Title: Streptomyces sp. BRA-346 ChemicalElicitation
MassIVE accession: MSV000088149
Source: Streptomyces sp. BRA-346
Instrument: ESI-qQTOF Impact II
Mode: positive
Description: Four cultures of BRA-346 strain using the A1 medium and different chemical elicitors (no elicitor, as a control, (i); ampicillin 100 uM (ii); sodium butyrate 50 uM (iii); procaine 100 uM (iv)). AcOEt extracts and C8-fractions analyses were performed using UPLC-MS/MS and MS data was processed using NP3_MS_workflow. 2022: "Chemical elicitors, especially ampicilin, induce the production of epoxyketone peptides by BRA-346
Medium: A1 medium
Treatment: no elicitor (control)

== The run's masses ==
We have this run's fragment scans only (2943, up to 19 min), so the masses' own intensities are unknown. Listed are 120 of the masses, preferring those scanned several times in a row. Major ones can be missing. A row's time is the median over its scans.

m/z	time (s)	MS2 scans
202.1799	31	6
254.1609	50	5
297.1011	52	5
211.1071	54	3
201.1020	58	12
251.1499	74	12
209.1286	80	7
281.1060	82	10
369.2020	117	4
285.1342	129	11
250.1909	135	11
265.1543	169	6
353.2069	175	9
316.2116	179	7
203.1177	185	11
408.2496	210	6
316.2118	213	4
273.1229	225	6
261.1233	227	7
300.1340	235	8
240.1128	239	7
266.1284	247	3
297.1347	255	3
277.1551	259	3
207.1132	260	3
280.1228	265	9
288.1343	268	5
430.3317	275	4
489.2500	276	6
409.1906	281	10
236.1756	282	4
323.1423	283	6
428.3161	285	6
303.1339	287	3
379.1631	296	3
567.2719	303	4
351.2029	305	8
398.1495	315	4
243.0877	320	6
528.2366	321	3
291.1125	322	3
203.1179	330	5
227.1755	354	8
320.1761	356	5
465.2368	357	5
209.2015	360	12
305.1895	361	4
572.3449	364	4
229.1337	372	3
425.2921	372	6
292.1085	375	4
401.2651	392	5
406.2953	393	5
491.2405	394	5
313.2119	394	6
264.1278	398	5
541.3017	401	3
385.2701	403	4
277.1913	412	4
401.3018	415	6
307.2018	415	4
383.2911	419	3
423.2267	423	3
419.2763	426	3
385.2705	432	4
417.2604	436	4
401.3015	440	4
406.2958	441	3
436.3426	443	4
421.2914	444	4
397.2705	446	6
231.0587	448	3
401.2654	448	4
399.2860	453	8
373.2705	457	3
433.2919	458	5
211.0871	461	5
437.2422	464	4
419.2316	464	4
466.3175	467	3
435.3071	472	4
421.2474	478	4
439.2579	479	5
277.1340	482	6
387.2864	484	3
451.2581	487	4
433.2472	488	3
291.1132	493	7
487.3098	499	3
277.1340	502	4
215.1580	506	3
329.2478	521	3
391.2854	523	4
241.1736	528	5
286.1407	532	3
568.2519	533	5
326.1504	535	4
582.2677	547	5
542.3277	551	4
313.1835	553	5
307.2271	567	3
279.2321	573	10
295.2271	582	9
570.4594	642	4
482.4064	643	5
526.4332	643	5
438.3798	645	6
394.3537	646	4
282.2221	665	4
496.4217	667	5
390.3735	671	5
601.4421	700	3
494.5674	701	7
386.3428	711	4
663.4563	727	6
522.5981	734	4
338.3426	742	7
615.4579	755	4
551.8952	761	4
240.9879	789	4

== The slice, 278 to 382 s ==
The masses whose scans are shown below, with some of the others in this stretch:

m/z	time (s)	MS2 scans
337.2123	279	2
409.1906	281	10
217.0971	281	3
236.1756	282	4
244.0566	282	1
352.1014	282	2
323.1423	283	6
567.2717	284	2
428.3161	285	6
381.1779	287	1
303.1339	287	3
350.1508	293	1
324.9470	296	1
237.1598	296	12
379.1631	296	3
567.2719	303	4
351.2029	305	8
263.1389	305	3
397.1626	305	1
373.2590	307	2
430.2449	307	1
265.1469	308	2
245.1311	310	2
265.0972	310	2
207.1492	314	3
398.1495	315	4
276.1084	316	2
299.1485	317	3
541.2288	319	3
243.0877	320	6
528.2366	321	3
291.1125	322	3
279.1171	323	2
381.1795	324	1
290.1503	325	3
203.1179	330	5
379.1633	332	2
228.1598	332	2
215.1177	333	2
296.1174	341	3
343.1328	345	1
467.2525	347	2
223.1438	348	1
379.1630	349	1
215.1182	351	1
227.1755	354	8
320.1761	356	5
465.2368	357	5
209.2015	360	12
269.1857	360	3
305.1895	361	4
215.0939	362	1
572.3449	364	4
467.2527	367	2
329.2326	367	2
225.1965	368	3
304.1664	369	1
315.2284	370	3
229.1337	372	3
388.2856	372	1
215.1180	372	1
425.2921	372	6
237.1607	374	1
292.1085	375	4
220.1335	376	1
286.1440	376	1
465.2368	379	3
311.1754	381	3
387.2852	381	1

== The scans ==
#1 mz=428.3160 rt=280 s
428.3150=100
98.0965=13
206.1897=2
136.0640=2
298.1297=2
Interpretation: Ion C27H42NO3+, likely [M+H]+ of C27H41NO3; structure open. A better scan would help confirm this.
Structure candidates for C27H41NO3 [M+H]+, most likely first: Peimisine, CC1=C2CC3C(CC(=O)C4CC(O)CCC43C)C2CCC12OC1CC(C)CNC1C2C: 0.09; CC1CCC2C(C)C3CCC4(O)C(CC5C4CC(=O)C4CC(=O)CCC45C)C3CN2C1: 0.05; CC1CCC2C(C)C3C(CC4C5CC=C6CC(O)CC(=O)C6(C)C5CC(O)C43C)N2C1: 0.03; CC1CCC2C(C)C3CC(O)C4C(=C3CN2C1)CC1C4CC(=O)C2CC(O)CCC21C (in silico): 0.03; not listed: 0.80

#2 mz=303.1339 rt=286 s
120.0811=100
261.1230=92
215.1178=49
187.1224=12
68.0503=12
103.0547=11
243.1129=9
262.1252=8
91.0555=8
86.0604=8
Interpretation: Losses from the precursor: C2H2O to 261.1230. Assigned ions: 261.1230 C14H17N2O3+, 120.0811 C8H10N+. Tentatively Nigrosporaamide A, CC(=O)OC1CC2C(=O)NC(Cc3ccccc3)C(=O)N2C1 or a related isomer (C16H18N2O4, [M+H]+).

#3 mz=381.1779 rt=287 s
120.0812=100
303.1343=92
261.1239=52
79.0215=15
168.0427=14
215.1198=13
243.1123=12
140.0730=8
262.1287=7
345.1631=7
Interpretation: Small ions: 120.0812 C8H10N+. Often a marker: 120.0812 (phenylalanine immonium); isomers are possible.

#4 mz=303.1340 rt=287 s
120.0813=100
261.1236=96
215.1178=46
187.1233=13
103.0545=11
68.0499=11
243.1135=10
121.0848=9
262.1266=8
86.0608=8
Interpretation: Losses from the precursor: C2H2O to 261.1236. Fragment formulas: 261.1236 C14H17N2O3+, 120.0813 C8H10N+. Tentatively Nigrosporaamide A, CC(=O)OC1CC2C(=O)NC(Cc3ccccc3)C(=O)N2C1 or a related isomer (C16H18N2O4, [M+H]+).

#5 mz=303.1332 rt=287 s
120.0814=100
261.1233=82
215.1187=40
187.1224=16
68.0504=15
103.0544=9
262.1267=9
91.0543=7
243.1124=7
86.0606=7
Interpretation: Losses from the precursor: C2H2O to 261.1233. Tentatively Nigrosporaamide A, CC(=O)OC1CC2C(=O)NC(Cc3ccccc3)C(=O)N2C1 or a related isomer (C16H18N2O4, [M+H]+). Likely class: Carboxylic acids and derivatives.

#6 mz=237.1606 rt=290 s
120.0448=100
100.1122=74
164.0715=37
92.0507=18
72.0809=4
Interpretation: Fragment formulas: 120.0448 C7H6NO+, 100.1122 C6H14N+. C13H20N2O2, seen as [M+H]+. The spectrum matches Procaine, CCN(CC)CCOC(=O)c1ccc(N)cc1 (MSI level 2).

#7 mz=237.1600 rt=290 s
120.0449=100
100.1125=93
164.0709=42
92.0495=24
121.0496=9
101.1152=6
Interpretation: C13H20N2O2, seen as [M+H]+. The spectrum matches Procaine, CCN(CC)CCOC(=O)c1ccc(N)cc1 (MSI level 2).

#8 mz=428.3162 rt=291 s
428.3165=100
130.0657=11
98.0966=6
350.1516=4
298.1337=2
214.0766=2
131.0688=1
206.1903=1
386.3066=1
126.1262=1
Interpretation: Ion C27H42NO3+, likely [M+H]+ of C27H41NO3; structure open.
Structure candidates for C27H41NO3 [M+H]+, most likely first: Peimisine, CC1=C2CC3C(CC(=O)C4CC(O)CCC43C)C2CCC12OC1CC(C)CNC1C2C: 0.13; CC1CCC2C(C)C3CCC4(O)C(CC5C4CC(=O)C4CC(=O)CCC45C)C3CN2C1: 0.07; CC1CCC2C(C)C3C(CC4C5CC=C6CC(O)CC(=O)C6(C)C5CC(O)C43C)N2C1: 0.05; CC1CCC2C(C)C3CC(O)C4C(=C3CN2C1)CC1C4CC(=O)C2CC(O)CCC21C (in silico): 0.04; not listed: 0.71

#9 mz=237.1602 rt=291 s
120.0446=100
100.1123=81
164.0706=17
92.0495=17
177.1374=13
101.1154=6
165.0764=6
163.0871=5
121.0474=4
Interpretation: Neutral losses: C4H11N (diethylamine) to 164.0706. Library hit: Procaine; C13H20N2O2; [M+H]+; CCN(CC)CCOC(=O)c1ccc(N)cc1.

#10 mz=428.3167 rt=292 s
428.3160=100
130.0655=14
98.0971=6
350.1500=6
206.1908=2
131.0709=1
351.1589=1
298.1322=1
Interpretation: Assigned ions: 206.1908 C14H24N+, 130.0655 C9H8N+, 98.0971 C6H12N+. Ion C27H42NO3+, likely [M+H]+ of C27H41NO3; structure open.
Structure candidates for C27H41NO3 [M+H]+, most likely first: Peimisine, CC1=C2CC3C(CC(=O)C4CC(O)CCC43C)C2CCC12OC1CC(C)CNC1C2C: 0.13; CC1CCC2C(C)C3CCC4(O)C(CC5C4CC(=O)C4CC(=O)CCC45C)C3CN2C1: 0.07; CC1CCC2C(C)C3C(CC4C5CC=C6CC(O)CC(=O)C6(C)C5CC(O)C43C)N2C1: 0.05; CC1CCC2C(C)C3CC(O)C4C(=C3CN2C1)CC1C4CC(=O)C2CC(O)CCC21C (in silico): 0.04; not listed: 0.71

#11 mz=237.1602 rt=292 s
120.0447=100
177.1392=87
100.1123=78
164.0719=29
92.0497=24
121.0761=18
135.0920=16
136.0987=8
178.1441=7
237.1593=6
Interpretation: Losses from the precursor: C2H4O2 to 177.1392. Likely Procaine, CCN(CC)CCOC(=O)c1ccc(N)cc1 (C13H20N2O2, [M+H]+). Likely class: Benzene and substituted derivatives.
Structure candidates for C13H20N2O2 [M+H]+, most likely first: Procaine, CCN(CC)CCOC(=O)c1ccc(N)cc1: 0.84; Metabutethamine, CC(C)CNCCOC(=O)c1cccc(N)c1: 0.04; not listed: 0.12

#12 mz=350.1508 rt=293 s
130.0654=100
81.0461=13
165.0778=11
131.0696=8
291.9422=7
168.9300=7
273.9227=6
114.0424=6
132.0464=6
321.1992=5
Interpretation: Fragment formulas: 130.0654 C9H8N+, 81.0461 C4H5N2+. Ion C20H20N3O3+, likely [M+H]+ of C20H19N3O3; structure open.

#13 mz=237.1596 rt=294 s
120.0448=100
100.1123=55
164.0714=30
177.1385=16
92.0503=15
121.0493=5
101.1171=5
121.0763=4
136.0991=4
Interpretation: [M+H]+, C13H20N2O2, CCN(CC)CCOC(=O)c1ccc(N)cc1, Procaine [level 2]

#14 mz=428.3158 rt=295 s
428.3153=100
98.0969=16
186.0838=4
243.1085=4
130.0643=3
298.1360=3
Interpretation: Tentative composition C27H42NO3+.
Structure candidates for C27H41NO3 [M+H]+, most likely first: CC1CCC2C(C)C3CCC4(O)C(CC5C4CC(=O)C4CC(=O)CCC45C)C3CN2C1: 0.23; CC12CCC(=O)C=C1CCC1C2CCC2(C)C(OC(=O)CCN3CCCCC3)CCC12: 0.05; CC1CCC2C(C)C3C(CC4C5CC=C6CC(O)CC(=O)C6(C)C5CC(O)C43C)N2C1: 0.05; not listed: 0.67

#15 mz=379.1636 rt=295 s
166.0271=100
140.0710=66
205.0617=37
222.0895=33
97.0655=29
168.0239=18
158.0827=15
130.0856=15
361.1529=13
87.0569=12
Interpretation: Losses from the precursor: H2O to 361.1529. Ion C20H24N2NaO4+, likely [M+Na]+ of C20H24N2O4; structure open. This ion alone may not settle the call.

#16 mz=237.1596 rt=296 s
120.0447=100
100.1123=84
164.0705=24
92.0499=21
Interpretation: Likely Procaine, CCN(CC)CCOC(=O)c1ccc(N)cc1 (C13H20N2O2, [M+H]+).
Structure candidates for C13H20N2O2 [M+H]+, most likely first: Procaine, CCN(CC)CCOC(=O)c1ccc(N)cc1: 0.89; Metabutethamine, CC(C)CNCCOC(=O)c1cccc(N)c1: 0.04; not listed: 0.07

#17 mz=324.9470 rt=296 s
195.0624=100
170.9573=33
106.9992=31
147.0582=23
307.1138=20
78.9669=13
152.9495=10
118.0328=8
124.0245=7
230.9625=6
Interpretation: Likely inorganic or metal-containing ion. A better scan would help confirm this.

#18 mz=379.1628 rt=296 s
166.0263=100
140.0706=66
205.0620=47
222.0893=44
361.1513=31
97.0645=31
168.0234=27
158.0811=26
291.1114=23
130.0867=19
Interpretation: Tentative composition C20H24N2NaO4+. This ion alone may not settle the call.

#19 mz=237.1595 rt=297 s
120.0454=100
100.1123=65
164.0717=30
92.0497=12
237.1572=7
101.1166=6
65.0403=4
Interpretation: [M+H]+, C13H20N2O2, CCN(CC)CCOC(=O)c1ccc(N)cc1, Procaine [level 2]

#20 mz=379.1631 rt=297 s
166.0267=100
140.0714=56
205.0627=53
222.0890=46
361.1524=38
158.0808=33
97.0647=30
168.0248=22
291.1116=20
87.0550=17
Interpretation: Losses from the precursor: H2O to 361.1524. Small ions: 87.0550 C3H7N2O+.

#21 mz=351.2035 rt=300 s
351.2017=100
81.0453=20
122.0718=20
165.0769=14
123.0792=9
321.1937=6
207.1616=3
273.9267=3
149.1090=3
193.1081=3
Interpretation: Losses from the precursor: CH2O to 321.1937. Small ions: 81.0453 C4H5N2+. Ranked ion formulas (unconfirmed): C17H27N4O4+, score 0.43.

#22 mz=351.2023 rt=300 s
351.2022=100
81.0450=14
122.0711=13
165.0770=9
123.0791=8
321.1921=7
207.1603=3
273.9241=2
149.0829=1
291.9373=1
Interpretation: Losses from the precursor: CH2O to 321.1921. Small ions: 122.0711 C6H8N3+, 81.0450 C4H5N2+. Ranked ion formulas (unconfirmed): C17H27N4O4+, score 0.19.

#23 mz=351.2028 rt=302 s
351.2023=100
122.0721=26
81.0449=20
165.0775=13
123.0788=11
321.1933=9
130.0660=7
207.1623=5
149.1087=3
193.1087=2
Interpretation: Losses from the precursor: CH2O to 321.1933. Small ions: 130.0660 C9H8N+, 81.0449 C4H5N2+. Often a marker: 130.0660 (indole methylene); isomers are possible. Ranked ion formulas (unconfirmed): C17H27N4O4+, score 0.55. If right, neutral C17H26N4O4, [M+H]+.

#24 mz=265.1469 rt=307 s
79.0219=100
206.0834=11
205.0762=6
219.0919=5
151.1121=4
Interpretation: Ranked ion formulas (unconfirmed): C12H25O4S+, score 0.49.

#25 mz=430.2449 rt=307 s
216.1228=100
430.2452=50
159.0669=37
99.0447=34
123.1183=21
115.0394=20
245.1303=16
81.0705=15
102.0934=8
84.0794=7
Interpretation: Likely COC(=O)CCC(=O)OCCN1C(C)(C)CC(OC(=O)CCC(=O)OC)CC1(C)C (C21H35NO8, [M+H]+).
Structure candidates for C21H35NO8 [M+H]+, most likely first: COC(=O)CCC(=O)OCCN1C(C)(C)CC(OC(=O)CCC(=O)OC)CC1(C)C: 0.76; not listed: 0.24

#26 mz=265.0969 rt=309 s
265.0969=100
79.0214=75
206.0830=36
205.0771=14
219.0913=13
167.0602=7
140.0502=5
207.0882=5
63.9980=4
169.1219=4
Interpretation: Losses from the precursor: CH2O2 to 219.0913, C2H4O2 to 205.0771. Assigned product ions: 205.0771 C14H9N2+, 167.0602 C11H7N2+. Ion C16H13N2O2+, likely [M+H]+ of C16H12N2O2; structure open.

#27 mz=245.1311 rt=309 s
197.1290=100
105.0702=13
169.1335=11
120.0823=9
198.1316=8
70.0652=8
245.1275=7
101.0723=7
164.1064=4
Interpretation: Assigned ions: 120.0823 C8H10N+, 105.0702 C8H9+, 70.0652 C4H8N+. Ion C14H17N2O2+, likely [M+H]+ of C14H16N2O2; structure open.

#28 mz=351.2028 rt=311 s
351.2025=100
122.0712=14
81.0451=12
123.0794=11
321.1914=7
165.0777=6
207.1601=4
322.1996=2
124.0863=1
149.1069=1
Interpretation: Small ions: 122.0712 C6H8N3+, 81.0451 C4H5N2+. Ranked ion formulas (unconfirmed): C17H27N4O4+, score 0.25.

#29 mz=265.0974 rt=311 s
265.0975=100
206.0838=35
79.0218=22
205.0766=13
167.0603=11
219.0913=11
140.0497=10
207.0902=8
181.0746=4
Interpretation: Losses from the precursor: C2H4O2 to 205.0766. Ion C16H13N2O2+, likely [M+H]+ of C16H12N2O2; structure open.
Structure candidates for C16H12N2O2 [M+H]+, most likely first: Perlolyrine, OCc1ccc(-c2nccc3c2[nH]c2ccccc23)o1: 0.37; [2-(9H-pyrido[3,4-b]indol-1-yl)furan-3-yl]methanol, OCc1ccoc1-c1nccc2c1[nH]c1ccccc12: 0.19; OCc1ccc(-c2nccc3[nH]c4ccccc4c23)o1: 0.07; O=C(O)CCc1cc2nccc3c4ccccc4n1c23 (in silico): 0.05; not listed: 0.32

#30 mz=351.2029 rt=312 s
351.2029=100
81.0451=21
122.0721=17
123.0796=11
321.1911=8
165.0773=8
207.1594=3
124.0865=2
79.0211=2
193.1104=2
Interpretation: Small ions: 81.0451 C4H5N2+. Ranked ion formulas (unconfirmed): C17H27N4O4+, score 0.27.

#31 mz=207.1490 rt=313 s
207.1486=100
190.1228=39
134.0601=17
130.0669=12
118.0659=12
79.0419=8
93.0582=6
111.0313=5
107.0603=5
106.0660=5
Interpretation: Losses from the precursor: NH3 to 190.1228. Small ions: 118.0659 C8H8N+, 107.0603 C6H7N2+, 106.0660 C7H8N+.

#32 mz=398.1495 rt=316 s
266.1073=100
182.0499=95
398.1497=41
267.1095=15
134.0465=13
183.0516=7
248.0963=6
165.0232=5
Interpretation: Losses from the precursor: C5H8O4 to 266.1073. [M+H]+ of C16H23N5O5S; best candidate, uncertain: 2-Methylthioribosyl-trans-zeatin, CSc1nc(NCC=C(C)CO)c2ncn(C3OC(CO)C(O)C3O)c2n1.
Structure candidates for C16H23N5O5S [M+H]+, most likely first: 2-Methylthioribosyl-trans-zeatin, CSc1nc(NCC=C(C)CO)c2ncn(C3OC(CO)C(O)C3O)c2n1: 0.69; not listed: 0.31

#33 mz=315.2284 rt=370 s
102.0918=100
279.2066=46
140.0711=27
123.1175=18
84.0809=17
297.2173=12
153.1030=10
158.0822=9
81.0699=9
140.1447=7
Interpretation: Ion C16H31N2O4+, likely [M+H]+ of C16H30N2O4; structure open.

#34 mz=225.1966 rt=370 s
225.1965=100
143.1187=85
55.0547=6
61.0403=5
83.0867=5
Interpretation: Fragments: 143.1187 C7H15N2O+, 55.0547 C4H7+. Ion C13H25N2O+, likely [M+H]+ of C13H24N2O; structure open.
Structure candidates for C13H24N2O [M+H]+, most likely first: Dicyclohexylurea, O=C(NC1CCCCC1)NC1CCCCC1: 0.17; not listed: 0.83

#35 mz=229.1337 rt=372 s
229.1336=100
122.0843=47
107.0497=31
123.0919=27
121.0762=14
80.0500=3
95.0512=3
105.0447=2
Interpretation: Fragments: 123.0919 C7H11N2+, 121.0762 C7H9N2+, 107.0497 C7H7O+. Ion C14H17N2O+, likely [M+H]+ of C14H16N2O; structure open.

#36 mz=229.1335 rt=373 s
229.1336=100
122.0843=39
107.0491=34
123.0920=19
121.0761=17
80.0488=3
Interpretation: Ion C14H17N2O+, likely [M+H]+ of C14H16N2O; structure open.

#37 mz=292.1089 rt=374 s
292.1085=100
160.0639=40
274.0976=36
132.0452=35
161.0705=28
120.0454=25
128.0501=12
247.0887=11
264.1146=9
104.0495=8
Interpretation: Fragments: 274.0976 C17H12N3O+, 132.0452 C8H6NO+, 120.0454 C7H6NO+. Ion C17H14N3O2+, likely [M+H]+ of C17H13N3O2; structure open.
Structure candidates for C17H13N3O2 [M+H]+, most likely first: O=C1Nc2ccccc2C1Cc1nc2ccccc2c(=O)[nH]1 (in silico): 0.13; O=c1c2ccccc2nc2n1C1Nc3ccccc3C1(O)C2: 0.08; not listed: 0.79

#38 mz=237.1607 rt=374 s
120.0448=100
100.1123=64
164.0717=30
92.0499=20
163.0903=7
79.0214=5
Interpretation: Assigned product ions: 120.0448 C7H6NO+, 100.1123 C6H14N+. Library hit: Procaine; C13H20N2O2; [M+H]+; CCN(CC)CCOC(=O)c1ccc(N)cc1.

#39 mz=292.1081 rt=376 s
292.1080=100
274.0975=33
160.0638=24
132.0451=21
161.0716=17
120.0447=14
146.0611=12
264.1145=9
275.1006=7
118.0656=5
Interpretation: Ion C17H14N3O2+, likely [M+H]+ of C17H13N3O2; structure open.
Structure candidates for C17H13N3O2 [M+H]+, most likely first: O=C1Nc2ccccc2C1Cc1nc2ccccc2c(=O)[nH]1 (in silico): 0.13; O=c1c2ccccc2nc2n1C1Nc3ccccc3C1(O)C2: 0.08; not listed: 0.79

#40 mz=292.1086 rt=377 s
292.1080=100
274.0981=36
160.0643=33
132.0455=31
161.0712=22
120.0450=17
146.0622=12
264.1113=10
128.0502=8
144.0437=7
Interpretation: Ion C17H14N3O2+, likely [M+H]+ of C17H13N3O2; structure open.
Structure candidates for C17H13N3O2 [M+H]+, most likely first: O=C1Nc2ccccc2C1Cc1nc2ccccc2c(=O)[nH]1 (in silico): 0.13; O=c1c2ccccc2nc2n1C1Nc3ccccc3C1(O)C2: 0.08; not listed: 0.79

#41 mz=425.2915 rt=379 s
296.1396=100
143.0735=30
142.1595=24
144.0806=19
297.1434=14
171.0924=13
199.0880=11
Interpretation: Ion C25H37N4O2+, likely [M+H]+ of C25H36N4O2; structure open.
Structure candidates for C25H36N4O2 [M+H]+, most likely first: CCCCN(CCCC)CCCN1CC(=O)N2Cc3[nH]c4ccccc4c3CC2C1=O (in silico): 0.12; CCCCN(CCCC)Cc1[nH]c2ccccc2c1CC1NC(=O)C2CCCN2C1=O (in silico): 0.03; not listed: 0.85

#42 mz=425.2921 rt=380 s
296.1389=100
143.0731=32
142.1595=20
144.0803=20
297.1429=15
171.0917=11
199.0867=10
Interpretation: Peaks explained: 296.1389 C17H18N3O2+, 142.1595 C9H20N+. Ion C25H37N4O2+, likely [M+H]+ of C25H36N4O2; structure open.
Structure candidates for C25H36N4O2 [M+H]+, most likely first: CCCCN(CCCC)CCCN1CC(=O)N2Cc3[nH]c4ccccc4c3CC2C1=O (in silico): 0.12; CCCCN(CCCC)Cc1[nH]c2ccccc2c1CC1NC(=O)C2CCCN2C1=O (in silico): 0.03; not listed: 0.85

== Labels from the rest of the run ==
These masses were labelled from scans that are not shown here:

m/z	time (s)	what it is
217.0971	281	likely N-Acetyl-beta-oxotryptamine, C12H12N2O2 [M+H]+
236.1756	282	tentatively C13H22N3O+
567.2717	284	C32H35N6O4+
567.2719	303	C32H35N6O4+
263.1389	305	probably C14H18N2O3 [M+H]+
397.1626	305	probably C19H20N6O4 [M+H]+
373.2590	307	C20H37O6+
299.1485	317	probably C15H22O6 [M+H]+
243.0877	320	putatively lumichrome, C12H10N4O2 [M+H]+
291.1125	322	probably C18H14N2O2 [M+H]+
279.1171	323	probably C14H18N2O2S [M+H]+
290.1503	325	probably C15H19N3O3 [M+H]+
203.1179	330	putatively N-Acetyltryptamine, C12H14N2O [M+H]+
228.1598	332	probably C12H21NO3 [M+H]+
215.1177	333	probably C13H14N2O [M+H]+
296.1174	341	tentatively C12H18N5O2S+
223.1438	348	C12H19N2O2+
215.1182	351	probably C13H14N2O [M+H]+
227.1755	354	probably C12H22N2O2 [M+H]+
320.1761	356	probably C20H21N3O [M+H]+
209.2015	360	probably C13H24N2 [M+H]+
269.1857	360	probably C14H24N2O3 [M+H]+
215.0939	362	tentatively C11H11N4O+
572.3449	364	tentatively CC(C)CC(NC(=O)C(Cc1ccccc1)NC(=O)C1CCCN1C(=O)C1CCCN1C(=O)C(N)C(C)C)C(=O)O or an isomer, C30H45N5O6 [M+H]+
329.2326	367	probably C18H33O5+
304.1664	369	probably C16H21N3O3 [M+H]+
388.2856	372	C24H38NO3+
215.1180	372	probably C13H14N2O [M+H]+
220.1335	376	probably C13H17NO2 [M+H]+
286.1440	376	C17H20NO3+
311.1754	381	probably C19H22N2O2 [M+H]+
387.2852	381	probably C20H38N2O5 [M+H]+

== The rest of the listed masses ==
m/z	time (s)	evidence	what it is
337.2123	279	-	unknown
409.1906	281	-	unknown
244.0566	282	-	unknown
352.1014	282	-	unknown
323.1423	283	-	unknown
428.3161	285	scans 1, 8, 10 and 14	probably C27H41NO3 [M+H]+
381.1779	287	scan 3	unknown
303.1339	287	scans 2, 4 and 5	tentatively Nigrosporaamide A or an isomer, C16H18N2O4 [M+H]+
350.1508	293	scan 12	probably C20H19N3O3 [M+H]+
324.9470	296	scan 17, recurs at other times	probably an inorganic or metal-containing ion (perhaps background, or a peak's tail)
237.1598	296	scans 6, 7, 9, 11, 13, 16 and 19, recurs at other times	putatively Procaine, C13H20N2O2 [M+H]+ (perhaps background, or a peak's tail)
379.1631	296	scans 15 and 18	probably C20H24N2O4 [M+Na]+
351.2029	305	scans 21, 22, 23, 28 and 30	unknown
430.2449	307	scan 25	likely COC(=O)CCC(=O)OCCN1C(C)(C)CC(OC(=O)CCC(=O)OC)CC1(C)C, C21H35NO8 [M+H]+, usually a lab contaminant
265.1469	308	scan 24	unknown
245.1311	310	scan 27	probably C14H16N2O2 [M+H]+
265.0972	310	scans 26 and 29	probably C16H12N2O2 [M+H]+
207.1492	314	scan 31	unknown
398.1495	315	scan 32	tentatively 2-Methylthioribosyl-trans-zeatin, C16H23N5O5S [M+H]+
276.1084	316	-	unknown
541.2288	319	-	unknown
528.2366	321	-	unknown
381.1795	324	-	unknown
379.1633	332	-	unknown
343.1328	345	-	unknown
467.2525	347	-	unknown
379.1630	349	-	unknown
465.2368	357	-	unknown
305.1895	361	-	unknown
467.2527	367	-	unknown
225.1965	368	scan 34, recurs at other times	probably C13H24N2O [M+H]+ (perhaps background, or a peak's tail)
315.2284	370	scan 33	probably C16H30N2O4 [M+H]+
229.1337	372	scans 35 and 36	probably C14H16N2O [M+H]+
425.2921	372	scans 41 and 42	probably C25H36N4O2 [M+H]+
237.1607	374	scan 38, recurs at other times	putatively Procaine, C13H20N2O2 [M+H]+ (perhaps background, or a peak's tail)
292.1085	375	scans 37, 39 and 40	probably C17H13N3O2 [M+H]+
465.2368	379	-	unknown